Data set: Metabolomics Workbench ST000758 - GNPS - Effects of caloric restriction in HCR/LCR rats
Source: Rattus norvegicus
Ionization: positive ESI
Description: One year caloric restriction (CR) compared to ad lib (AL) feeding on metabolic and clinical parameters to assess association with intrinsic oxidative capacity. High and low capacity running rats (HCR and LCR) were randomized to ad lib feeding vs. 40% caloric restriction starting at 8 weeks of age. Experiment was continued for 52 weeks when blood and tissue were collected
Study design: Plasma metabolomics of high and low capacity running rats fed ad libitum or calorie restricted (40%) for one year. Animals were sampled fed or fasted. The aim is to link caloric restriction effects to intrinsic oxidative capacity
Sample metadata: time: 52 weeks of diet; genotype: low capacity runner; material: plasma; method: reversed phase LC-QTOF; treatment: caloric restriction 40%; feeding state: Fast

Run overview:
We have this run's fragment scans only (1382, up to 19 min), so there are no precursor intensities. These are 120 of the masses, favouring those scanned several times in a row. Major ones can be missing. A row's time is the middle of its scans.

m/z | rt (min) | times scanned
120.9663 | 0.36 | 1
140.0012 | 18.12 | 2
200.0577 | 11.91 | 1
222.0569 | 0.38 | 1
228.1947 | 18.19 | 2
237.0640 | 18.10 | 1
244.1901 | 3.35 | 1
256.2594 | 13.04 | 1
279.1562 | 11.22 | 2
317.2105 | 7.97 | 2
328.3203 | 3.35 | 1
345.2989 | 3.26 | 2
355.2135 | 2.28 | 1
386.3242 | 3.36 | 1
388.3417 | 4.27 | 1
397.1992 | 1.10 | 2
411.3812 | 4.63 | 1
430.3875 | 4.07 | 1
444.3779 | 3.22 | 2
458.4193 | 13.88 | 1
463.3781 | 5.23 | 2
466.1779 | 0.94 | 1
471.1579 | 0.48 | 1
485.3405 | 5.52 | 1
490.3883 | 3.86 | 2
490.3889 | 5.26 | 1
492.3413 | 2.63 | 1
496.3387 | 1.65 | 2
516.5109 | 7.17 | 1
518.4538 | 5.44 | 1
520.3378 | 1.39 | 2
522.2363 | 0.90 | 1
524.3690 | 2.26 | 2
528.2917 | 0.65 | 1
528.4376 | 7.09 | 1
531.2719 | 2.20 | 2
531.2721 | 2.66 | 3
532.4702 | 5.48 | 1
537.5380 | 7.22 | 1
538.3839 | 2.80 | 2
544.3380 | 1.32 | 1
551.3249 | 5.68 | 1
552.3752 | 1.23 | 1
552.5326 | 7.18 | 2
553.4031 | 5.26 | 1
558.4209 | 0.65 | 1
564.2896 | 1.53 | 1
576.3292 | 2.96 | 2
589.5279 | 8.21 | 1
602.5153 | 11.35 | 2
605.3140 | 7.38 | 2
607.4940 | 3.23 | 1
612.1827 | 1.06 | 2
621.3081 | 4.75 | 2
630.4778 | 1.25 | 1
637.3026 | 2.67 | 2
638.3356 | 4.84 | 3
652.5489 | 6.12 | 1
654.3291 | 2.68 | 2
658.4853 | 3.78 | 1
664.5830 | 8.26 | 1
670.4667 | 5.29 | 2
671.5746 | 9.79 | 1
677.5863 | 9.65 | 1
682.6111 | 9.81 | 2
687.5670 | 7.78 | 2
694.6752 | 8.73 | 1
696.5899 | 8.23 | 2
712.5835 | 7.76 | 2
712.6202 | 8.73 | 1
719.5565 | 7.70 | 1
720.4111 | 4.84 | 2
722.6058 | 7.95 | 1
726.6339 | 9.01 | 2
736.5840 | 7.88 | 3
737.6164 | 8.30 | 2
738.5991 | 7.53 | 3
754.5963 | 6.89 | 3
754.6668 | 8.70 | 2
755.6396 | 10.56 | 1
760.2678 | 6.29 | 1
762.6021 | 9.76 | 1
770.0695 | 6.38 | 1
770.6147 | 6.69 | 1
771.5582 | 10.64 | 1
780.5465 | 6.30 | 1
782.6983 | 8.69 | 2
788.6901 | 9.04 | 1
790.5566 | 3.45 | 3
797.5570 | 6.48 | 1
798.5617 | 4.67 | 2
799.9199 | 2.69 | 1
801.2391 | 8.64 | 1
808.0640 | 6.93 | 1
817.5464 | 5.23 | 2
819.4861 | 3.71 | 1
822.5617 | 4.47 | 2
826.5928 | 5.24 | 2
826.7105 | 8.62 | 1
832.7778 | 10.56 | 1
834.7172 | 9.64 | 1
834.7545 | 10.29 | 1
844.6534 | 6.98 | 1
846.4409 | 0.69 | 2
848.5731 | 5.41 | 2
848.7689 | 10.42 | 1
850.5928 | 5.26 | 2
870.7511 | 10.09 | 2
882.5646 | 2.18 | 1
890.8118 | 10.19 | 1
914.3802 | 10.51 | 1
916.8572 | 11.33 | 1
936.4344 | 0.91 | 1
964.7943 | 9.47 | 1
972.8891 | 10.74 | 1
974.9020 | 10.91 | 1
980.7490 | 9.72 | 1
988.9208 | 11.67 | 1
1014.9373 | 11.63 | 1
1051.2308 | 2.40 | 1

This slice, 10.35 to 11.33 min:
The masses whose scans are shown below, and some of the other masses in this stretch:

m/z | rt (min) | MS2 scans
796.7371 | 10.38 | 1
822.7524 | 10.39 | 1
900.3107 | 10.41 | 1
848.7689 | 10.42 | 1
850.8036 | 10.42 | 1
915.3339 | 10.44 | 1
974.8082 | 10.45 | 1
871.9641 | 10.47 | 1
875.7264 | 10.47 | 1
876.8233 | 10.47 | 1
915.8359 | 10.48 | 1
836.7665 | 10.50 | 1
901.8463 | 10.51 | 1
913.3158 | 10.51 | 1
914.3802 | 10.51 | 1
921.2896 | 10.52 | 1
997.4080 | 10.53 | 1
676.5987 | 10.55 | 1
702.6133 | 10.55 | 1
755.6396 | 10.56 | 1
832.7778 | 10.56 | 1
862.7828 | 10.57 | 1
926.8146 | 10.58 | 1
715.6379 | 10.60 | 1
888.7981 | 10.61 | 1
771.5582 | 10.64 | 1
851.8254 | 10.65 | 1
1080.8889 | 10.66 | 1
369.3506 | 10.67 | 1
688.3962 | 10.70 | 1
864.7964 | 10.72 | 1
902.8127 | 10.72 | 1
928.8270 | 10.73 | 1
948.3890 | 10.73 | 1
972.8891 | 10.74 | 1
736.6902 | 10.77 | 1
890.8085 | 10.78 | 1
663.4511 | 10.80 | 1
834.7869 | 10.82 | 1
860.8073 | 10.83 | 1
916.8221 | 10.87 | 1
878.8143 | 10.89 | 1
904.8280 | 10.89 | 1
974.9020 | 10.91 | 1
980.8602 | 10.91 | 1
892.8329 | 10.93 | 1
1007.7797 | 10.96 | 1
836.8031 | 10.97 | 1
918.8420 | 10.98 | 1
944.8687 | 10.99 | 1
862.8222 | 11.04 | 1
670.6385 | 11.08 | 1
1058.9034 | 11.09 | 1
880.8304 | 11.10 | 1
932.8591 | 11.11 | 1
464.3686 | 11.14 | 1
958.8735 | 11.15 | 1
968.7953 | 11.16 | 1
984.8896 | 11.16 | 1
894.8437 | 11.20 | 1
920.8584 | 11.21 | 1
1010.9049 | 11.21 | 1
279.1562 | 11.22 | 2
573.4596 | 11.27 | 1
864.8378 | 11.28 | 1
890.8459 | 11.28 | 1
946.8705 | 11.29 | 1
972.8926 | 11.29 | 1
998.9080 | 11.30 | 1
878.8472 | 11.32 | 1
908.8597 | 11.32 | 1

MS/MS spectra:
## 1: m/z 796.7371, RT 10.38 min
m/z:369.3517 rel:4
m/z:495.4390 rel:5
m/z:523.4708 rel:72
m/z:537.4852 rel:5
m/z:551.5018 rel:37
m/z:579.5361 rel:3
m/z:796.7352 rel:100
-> triacylglycerol; TG 46:0; C49H94O6; [M+NH4]+.
Fragment ions: m/z 369.3517 C27H45+ | m/z 495.4390 C31H59O4+ | m/z 523.4708 C33H63O4+ | m/z 537.4852 C34H65O4+ | m/z 551.5018 C35H67O4+ | m/z 579.5361 C37H71O4+ | m/z 796.7352 precursor

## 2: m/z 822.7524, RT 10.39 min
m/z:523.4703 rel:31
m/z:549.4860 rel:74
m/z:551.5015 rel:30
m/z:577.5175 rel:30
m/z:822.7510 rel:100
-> Lipid: TG 48:1 (C51H96O6, [M+NH4]+).
Fragment ions: m/z 523.4703 C33H63O4+ | m/z 549.4860 C35H65O4+ | m/z 551.5015 C35H67O4+ | m/z 577.5175 C37H69O4+ | m/z 822.7510 precursor

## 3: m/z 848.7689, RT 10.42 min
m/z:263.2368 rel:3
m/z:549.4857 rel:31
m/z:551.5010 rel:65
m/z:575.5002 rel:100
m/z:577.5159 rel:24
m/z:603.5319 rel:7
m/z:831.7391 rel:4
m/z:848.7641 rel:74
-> [M+NH4]+ of TG 50:2, C53H98O6 (rule-based lipid annotation).
Fragment ions: m/z 549.4857 C35H65O4+ | m/z 551.5010 C35H67O4+ | m/z 575.5002 C37H67O4+ | m/z 577.5159 C37H69O4+ | m/z 603.5319 C39H71O4+ | m/z 848.7641 precursor

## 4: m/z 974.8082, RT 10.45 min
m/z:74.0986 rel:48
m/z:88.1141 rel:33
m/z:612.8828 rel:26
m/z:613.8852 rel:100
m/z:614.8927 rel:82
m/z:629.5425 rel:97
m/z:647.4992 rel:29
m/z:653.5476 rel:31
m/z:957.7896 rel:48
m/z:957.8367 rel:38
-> Best ion formula, uncertain: C63H108NO6+.
Fragment ions: m/z 653.5476 C43H73O4+ | m/z 957.7896 C63H105O6+ (NH3 lost)

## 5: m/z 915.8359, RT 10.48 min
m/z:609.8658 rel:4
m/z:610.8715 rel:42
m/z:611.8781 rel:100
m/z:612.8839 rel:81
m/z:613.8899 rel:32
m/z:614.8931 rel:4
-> Best ion formula, uncertain: C59H111O6+. Another ion of the same compound would help confirm this. Much of the strong signal is not assigned to this ion.

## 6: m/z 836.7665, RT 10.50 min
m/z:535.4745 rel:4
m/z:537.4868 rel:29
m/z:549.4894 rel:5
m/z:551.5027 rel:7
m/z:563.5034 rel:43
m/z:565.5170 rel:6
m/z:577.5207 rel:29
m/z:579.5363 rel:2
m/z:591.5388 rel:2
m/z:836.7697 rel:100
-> [M+NH4]+ of TG 49:1, C52H98O6 (rule-based lipid annotation).
Fragment ions: m/z 535.4745 C34H63O4+ | m/z 537.4868 C34H65O4+ | m/z 549.4894 C35H65O4+ | m/z 551.5027 C35H67O4+ | m/z 563.5034 C36H67O4+ | m/z 565.5170 C36H69O4+ | m/z 577.5207 C37H69O4+ | m/z 579.5363 C37H71O4+ | m/z 591.5388 C38H71O4+ | m/z 836.7697 precursor

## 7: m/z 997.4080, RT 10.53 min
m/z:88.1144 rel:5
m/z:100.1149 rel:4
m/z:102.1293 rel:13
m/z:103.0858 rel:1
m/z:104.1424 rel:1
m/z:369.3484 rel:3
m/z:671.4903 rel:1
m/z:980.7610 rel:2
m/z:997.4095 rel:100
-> Small ions: 103.0858 C4H11N2O+, 102.1293 C6H16N+.

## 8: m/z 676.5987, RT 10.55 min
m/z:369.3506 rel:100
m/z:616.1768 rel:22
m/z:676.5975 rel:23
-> Lipid: CE 19:4 (C46H74O2, [M+NH4]+).
Fragment ions: m/z 369.3506 C27H45+ | m/z 676.5975 precursor

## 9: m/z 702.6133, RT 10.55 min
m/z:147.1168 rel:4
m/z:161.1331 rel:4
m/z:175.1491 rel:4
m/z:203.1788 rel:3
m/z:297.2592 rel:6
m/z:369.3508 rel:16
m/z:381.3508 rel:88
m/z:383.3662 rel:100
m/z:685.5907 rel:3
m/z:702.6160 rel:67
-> SE 28:1/20:5, CCC=CCC=CCC=CCC=CCC=CCCCC(=O)OC1CCC2(C)C(=CCC3C2CCC2(C)C(C(C)CCC(C)C(C)C)CCC32)C1 or a close isomer (C48H76O2, [M+NH4]+).
Fragment ions: m/z 297.2592 C22H33+ | m/z 369.3508 C27H45+ | m/z 381.3508 C28H45+ | m/z 383.3662 C28H47+ | m/z 702.6160 precursor
Candidates for C48H76O2 [M+NH4]+, with the chance of each: SE 28:1/20:5, CCC=CCC=CCC=CCC=CCC=CCCCC(=O)OC1CCC2(C)C(=CCC3C2CCC2(C)C(C(C)CCC(C)C(C)C)CCC32)C1 0.48 | none of these 0.52

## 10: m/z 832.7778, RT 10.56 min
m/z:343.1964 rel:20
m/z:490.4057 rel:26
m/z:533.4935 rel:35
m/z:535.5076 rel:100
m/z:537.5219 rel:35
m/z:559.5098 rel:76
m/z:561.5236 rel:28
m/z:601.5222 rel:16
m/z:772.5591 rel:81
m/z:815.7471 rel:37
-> Best ion formula, uncertain: C53H102NO5+.
Fragment ions: m/z 533.4935 C35H65O3+ | m/z 535.5076 C35H67O3+ | m/z 537.5219 C35H69O3+ | m/z 559.5098 C37H67O3+ | m/z 561.5236 C37H69O3+ | m/z 815.7471 C53H99O5+ (NH3 lost)

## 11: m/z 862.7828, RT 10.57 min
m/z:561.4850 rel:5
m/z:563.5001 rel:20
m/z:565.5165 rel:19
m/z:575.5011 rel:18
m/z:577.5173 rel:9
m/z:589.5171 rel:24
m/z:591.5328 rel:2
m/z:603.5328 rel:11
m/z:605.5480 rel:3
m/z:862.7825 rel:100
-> triacylglycerol; TG 51:2; C54H100O6; [M+NH4]+.
Fragment ions: m/z 561.4850 C36H65O4+ | m/z 563.5001 C36H67O4+ | m/z 565.5165 C36H69O4+ | m/z 575.5011 C37H67O4+ | m/z 577.5173 C37H69O4+ | m/z 589.5171 C38H69O4+ | m/z 591.5328 C38H71O4+ | m/z 603.5328 C39H71O4+ | m/z 605.5480 C39H73O4+ | m/z 862.7825 precursor

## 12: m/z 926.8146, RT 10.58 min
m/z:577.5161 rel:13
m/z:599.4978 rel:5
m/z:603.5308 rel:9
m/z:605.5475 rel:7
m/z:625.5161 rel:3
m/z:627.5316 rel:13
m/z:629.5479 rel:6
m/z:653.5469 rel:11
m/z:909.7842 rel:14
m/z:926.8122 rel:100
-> Ion formula C59H108NO6+; adduct and structure open.
Fragment ions: m/z 577.5161 C37H69O4+ | m/z 605.5475 C39H73O4+ | m/z 625.5161 C41H69O4+ | m/z 627.5316 C41H71O4+ | m/z 629.5479 C41H73O4+ | m/z 653.5469 C43H73O4+ | m/z 926.8122 precursor

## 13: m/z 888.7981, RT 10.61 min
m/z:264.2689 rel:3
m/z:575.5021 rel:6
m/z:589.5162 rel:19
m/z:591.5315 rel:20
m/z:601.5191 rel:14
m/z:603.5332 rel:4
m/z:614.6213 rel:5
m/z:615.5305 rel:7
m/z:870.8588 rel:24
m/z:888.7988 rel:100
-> [M+NH4]+ of TG 53:3, C56H102O6 (rule-based lipid annotation). Only the total of carbons and double bonds is known.
Fragment ions: m/z 264.2689 C18H34N+ | m/z 575.5021 C37H67O4+ | m/z 589.5162 C38H69O4+ | m/z 591.5315 C38H71O4+ | m/z 601.5191 C39H69O4+ | m/z 603.5332 C39H71O4+ | m/z 614.6213 C42H80NO+ | m/z 888.7988 precursor

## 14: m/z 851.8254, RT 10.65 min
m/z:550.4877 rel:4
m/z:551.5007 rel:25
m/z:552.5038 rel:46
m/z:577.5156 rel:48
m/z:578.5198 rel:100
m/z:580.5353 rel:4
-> Best ion formula, uncertain: C54H108NO5+. What was isolated is the M+1 isotope of that ion.

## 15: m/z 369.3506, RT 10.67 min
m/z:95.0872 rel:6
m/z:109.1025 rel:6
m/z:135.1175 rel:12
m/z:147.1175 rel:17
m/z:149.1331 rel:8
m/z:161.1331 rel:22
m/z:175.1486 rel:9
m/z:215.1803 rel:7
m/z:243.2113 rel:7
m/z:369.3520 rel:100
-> Ion formula C27H45+; adduct and structure open.
Fragment ions: m/z 109.1025 C8H13+ | m/z 135.1175 C10H15+ | m/z 147.1175 C11H15+ | m/z 149.1331 C11H17+ | m/z 161.1331 C12H17+ | m/z 175.1486 C13H19+ (C14H26 lost) | m/z 215.1803 C16H23+ (C11H22 lost) | m/z 243.2113 C18H27+ (C9H18 lost) | m/z 369.3520 precursor

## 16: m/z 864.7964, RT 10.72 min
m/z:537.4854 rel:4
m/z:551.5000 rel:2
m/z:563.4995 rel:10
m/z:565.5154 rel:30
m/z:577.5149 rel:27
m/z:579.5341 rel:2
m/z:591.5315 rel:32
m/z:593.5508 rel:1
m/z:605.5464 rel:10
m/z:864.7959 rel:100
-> triacylglycerol; TG 51:1; C54H102O6; [M+NH4]+. Sum composition; the individual chains are not resolved.
Fragment ions: m/z 537.4854 C34H65O4+ | m/z 551.5000 C35H67O4+ | m/z 579.5341 C37H71O4+ | m/z 591.5315 C38H71O4+ | m/z 864.7959 precursor

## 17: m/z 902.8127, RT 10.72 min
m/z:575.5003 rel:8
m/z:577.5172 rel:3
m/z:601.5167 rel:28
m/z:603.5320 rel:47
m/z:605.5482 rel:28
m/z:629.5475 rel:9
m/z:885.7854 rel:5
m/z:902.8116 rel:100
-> Level 3: TG 54:3 | C57H104O6 | [M+NH4]+.
Fragment ions: m/z 575.5003 C37H67O4+ | m/z 577.5172 C37H69O4+ | m/z 601.5167 C39H69O4+ | m/z 603.5320 C39H71O4+ | m/z 605.5482 C39H73O4+ | m/z 629.5475 C41H73O4+ | m/z 885.7854 C57H105O6+ (NH3 lost) | m/z 902.8116 precursor

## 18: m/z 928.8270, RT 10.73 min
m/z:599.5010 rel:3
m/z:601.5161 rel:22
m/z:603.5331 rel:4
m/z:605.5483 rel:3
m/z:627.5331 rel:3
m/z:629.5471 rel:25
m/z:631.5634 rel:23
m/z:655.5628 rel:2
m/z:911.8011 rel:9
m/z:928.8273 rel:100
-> Lipid: TG 56:4 (C59H106O6, [M+NH4]+).
Fragment ions: m/z 599.5010 C39H67O4+ | m/z 601.5161 C39H69O4+ | m/z 603.5331 C39H71O4+ | m/z 605.5483 C39H73O4+ | m/z 627.5331 C41H71O4+ | m/z 629.5471 C41H73O4+ | m/z 631.5634 C41H75O4+ | m/z 655.5628 C43H75O4+ | m/z 911.8011 C59H107O6+ (NH3 lost) | m/z 928.8273 precursor

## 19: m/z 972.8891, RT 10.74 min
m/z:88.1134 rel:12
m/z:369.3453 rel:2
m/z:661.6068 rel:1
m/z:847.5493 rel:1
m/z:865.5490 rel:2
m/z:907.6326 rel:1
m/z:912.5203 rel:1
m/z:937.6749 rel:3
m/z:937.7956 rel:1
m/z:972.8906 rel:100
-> Best ion formula, uncertain: C62H118NO6+.

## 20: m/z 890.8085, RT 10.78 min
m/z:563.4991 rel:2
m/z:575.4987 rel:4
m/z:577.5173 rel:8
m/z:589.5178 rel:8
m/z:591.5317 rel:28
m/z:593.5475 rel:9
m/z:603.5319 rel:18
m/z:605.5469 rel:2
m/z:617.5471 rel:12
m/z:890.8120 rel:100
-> Likely formula C56H104O6 ([M+NH4]+, ion C56H108NO6+). Class: Glycerolipids.
Fragment ions: m/z 577.5173 C37H69O4+ | m/z 589.5178 C38H69O4+ | m/z 591.5317 C38H71O4+ | m/z 593.5475 C38H73O4+ | m/z 603.5319 C39H71O4+ | m/z 605.5469 C39H73O4+ | m/z 617.5471 C40H73O4+ | m/z 890.8120 precursor

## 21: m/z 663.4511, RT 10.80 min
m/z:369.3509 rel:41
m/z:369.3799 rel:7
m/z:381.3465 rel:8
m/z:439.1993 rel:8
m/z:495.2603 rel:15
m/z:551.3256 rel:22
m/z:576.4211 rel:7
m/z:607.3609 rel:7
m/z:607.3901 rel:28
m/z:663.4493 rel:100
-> Likely formula C42H63O4P ([M+H]+, ion C42H64O4P+).
Fragment ions: m/z 369.3509 C27H45+ | m/z 551.3256 C34H48O4P+ (C8H16 lost) | m/z 607.3901 C38H56O4P+ (C4H8 lost) | m/z 663.4493 precursor
Candidates for C42H63O4P [M+H]+, with the chance of each: Tris(2,4-di-tert-butylphenyl)phosphate, CC(C)(C)c1ccc(OP(=O)(Oc2ccc(C(C)(C)C)cc2C(C)(C)C)Oc2ccc(C(C)(C)C)cc2C(C)(C)C)c(C(C)(C)C)c1 0.44 | none of these 0.56

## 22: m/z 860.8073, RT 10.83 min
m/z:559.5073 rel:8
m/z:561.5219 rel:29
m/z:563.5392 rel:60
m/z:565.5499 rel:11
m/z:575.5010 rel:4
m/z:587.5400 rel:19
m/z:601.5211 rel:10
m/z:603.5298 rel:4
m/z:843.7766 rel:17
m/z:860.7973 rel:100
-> Likely formula C55H102O5 ([M+NH4]+, ion C55H106NO5+).
Fragment ions: m/z 559.5073 C37H67O3+ | m/z 561.5219 C37H69O3+ | m/z 563.5392 C37H71O3+ | m/z 575.5010 C37H67O4+ | m/z 587.5400 C39H71O3+ | m/z 843.7766 C55H103O5+ (NH3 lost)

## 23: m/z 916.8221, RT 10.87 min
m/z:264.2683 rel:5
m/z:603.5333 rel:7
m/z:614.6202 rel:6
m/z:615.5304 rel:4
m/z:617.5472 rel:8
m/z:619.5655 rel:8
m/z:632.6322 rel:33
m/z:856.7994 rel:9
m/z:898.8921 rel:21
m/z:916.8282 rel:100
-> Ion formula C58H110NO6+; adduct and structure open. Class: Glycerolipids.
Fragment ions: m/z 264.2683 C18H34N+ | m/z 603.5333 C39H71O4+ | m/z 614.6202 C42H80NO+ | m/z 617.5472 C40H73O4+ | m/z 619.5655 C40H75O4+ | m/z 632.6322 C42H82NO2+ | m/z 916.8282 precursor

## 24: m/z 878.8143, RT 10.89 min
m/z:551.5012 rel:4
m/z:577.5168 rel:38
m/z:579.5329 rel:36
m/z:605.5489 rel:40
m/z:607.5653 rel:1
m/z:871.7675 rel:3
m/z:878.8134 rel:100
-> triacylglycerol; TG 52:1; C55H104O6; [M+NH4]+. Sum composition; the individual chains are not resolved.
Fragment ions: m/z 551.5012 C35H67O4+ | m/z 577.5168 C37H69O4+ | m/z 579.5329 C37H71O4+ | m/z 605.5489 C39H73O4+ | m/z 878.8134 precursor

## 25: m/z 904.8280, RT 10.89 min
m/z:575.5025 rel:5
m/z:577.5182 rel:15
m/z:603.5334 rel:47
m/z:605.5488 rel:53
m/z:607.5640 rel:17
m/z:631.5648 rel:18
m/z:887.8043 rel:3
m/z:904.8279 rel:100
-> Lipid: TG 54:2 (C57H106O6, [M+NH4]+). Sum composition; the individual chains are not resolved.
Fragment ions: m/z 575.5025 C37H67O4+ | m/z 577.5182 C37H69O4+ | m/z 603.5334 C39H71O4+ | m/z 605.5488 C39H73O4+ | m/z 607.5640 C39H75O4+ | m/z 631.5648 C41H75O4+ | m/z 887.8043 C57H107O6+ (NH3 lost) | m/z 904.8279 precursor

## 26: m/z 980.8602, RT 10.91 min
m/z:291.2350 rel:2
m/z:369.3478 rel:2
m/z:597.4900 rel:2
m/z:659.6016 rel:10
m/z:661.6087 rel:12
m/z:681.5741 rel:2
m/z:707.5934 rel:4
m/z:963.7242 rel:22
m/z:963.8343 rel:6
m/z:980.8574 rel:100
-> triacylglycerol; TG 60:6; C63H110O6; [M+NH4]+.
Fragment ions: m/z 597.4900 C39H65O4+ | m/z 659.6016 C43H79O4+ | m/z 707.5934 C47H79O4+ | m/z 963.8343 C63H111O6+ (NH3 lost) | m/z 980.8574 precursor

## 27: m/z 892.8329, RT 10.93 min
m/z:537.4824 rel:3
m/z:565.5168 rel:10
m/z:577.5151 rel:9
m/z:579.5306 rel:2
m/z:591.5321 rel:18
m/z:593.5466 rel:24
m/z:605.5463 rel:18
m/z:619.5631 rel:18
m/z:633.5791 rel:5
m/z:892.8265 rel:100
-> triacylglycerol; TG 53:1; C56H106O6; [M+NH4]+.
Fragment ions: m/z 565.5168 C36H69O4+ | m/z 591.5321 C38H71O4+ | m/z 593.5466 C38H73O4+ | m/z 619.5631 C40H75O4+ | m/z 633.5791 C41H77O4+ | m/z 892.8265 precursor

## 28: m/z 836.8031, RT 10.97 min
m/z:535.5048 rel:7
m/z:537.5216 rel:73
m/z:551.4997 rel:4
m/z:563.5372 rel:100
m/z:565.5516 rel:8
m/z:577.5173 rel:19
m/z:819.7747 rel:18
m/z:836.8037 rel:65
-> Best ion formula, uncertain: C53H106NO5+.
Fragment ions: m/z 537.5216 C35H69O3+ | m/z 563.5372 C37H71O3+ | m/z 836.8037 precursor

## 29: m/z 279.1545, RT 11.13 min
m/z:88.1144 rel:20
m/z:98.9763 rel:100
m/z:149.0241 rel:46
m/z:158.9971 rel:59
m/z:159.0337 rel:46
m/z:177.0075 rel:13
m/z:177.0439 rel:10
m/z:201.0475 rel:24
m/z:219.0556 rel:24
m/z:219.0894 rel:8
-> Likely calcium adduct ion: CaC10H27N2O4+.

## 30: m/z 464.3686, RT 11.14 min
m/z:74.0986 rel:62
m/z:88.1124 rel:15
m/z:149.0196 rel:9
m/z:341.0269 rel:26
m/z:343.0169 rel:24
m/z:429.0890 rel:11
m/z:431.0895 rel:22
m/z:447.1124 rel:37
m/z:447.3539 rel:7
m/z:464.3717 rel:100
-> Best ion formula, uncertain: C28H50NO4+. A better scan would help confirm this. Much of the strong signal is not assigned to this ion.

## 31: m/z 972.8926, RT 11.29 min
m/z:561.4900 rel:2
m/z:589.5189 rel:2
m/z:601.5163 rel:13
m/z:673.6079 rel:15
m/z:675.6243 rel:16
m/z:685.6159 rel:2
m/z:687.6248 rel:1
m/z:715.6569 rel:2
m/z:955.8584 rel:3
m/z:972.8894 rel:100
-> Ion formula C62H118NO6+; adduct and structure open.

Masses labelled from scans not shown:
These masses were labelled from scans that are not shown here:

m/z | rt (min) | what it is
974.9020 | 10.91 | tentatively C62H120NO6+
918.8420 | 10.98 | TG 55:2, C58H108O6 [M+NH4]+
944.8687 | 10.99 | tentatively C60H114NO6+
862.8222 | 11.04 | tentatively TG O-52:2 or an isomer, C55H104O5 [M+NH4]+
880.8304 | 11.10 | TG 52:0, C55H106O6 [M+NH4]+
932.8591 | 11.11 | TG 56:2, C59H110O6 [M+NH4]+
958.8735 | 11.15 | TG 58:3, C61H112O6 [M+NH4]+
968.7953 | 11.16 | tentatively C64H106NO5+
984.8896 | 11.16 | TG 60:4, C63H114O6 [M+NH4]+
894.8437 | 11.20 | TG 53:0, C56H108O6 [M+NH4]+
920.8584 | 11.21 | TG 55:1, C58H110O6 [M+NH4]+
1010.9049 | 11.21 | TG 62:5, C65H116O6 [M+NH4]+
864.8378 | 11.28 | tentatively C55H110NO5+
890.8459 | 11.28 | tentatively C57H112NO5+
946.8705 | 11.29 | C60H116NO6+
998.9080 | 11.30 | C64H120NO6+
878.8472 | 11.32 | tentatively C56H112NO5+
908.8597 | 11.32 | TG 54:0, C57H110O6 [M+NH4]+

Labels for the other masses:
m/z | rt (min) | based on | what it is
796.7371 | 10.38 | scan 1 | TG 46:0, C49H94O6 [M+NH4]+
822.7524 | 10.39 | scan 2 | TG 48:1, C51H96O6 [M+NH4]+
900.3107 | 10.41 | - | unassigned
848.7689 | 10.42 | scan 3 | TG 50:2, C53H98O6 [M+NH4]+
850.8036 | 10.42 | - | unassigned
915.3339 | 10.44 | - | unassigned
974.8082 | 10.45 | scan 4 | tentatively C63H108NO6+
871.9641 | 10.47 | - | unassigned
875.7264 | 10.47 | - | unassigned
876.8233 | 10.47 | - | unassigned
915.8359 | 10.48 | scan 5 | tentatively C59H111O6+ (the spectrum may be mixed)
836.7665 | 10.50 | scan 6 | TG 49:1, C52H98O6 [M+NH4]+
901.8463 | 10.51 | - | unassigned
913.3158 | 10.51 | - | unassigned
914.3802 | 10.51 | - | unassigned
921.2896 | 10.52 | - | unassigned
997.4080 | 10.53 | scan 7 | unassigned
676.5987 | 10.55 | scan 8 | CE 19:4, C46H74O2 [M+NH4]+
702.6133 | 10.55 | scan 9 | SE 28:1/20:5 or an isomer, C48H76O2 [M+NH4]+
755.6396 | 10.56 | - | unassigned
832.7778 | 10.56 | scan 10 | tentatively C53H102NO5+
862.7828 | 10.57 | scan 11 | TG 51:2, C54H100O6 [M+NH4]+
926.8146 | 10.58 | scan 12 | C59H108NO6+
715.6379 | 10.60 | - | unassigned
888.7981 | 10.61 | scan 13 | TG 53:3, C56H102O6 [M+NH4]+
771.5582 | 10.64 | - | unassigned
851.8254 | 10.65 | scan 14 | perhaps an isotope peak of C54H108NO5+
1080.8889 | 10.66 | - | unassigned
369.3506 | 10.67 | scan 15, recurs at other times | C27H45+ (perhaps background, or a peak's tail)
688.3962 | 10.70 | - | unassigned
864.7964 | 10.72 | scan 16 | TG 51:1, C54H102O6 [M+NH4]+
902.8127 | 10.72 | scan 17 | TG 54:3, C57H104O6 [M+NH4]+
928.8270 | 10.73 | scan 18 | TG 56:4, C59H106O6 [M+NH4]+
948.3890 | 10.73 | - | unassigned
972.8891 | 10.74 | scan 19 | tentatively C62H118NO6+
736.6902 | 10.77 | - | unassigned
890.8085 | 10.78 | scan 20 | probably C56H104O6 [M+NH4]+
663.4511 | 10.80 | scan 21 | probably C42H63O4P [M+H]+
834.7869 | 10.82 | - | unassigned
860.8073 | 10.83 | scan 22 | probably C55H102O5 [M+NH4]+
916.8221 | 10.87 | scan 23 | C58H110NO6+
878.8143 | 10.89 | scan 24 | TG 52:1, C55H104O6 [M+NH4]+
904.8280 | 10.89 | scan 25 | TG 54:2, C57H106O6 [M+NH4]+
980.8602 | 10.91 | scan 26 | TG 60:6, C63H110O6 [M+NH4]+
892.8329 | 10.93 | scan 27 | TG 53:1, C56H106O6 [M+NH4]+
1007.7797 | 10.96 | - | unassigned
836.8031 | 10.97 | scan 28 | tentatively C53H106NO5+
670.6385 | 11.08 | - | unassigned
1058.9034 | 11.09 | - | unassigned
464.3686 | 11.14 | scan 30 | tentatively C28H50NO4+ (the spectrum may be mixed)
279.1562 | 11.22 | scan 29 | probably a calcium adduct ion
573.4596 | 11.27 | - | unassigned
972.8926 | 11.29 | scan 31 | probably C62H118NO6+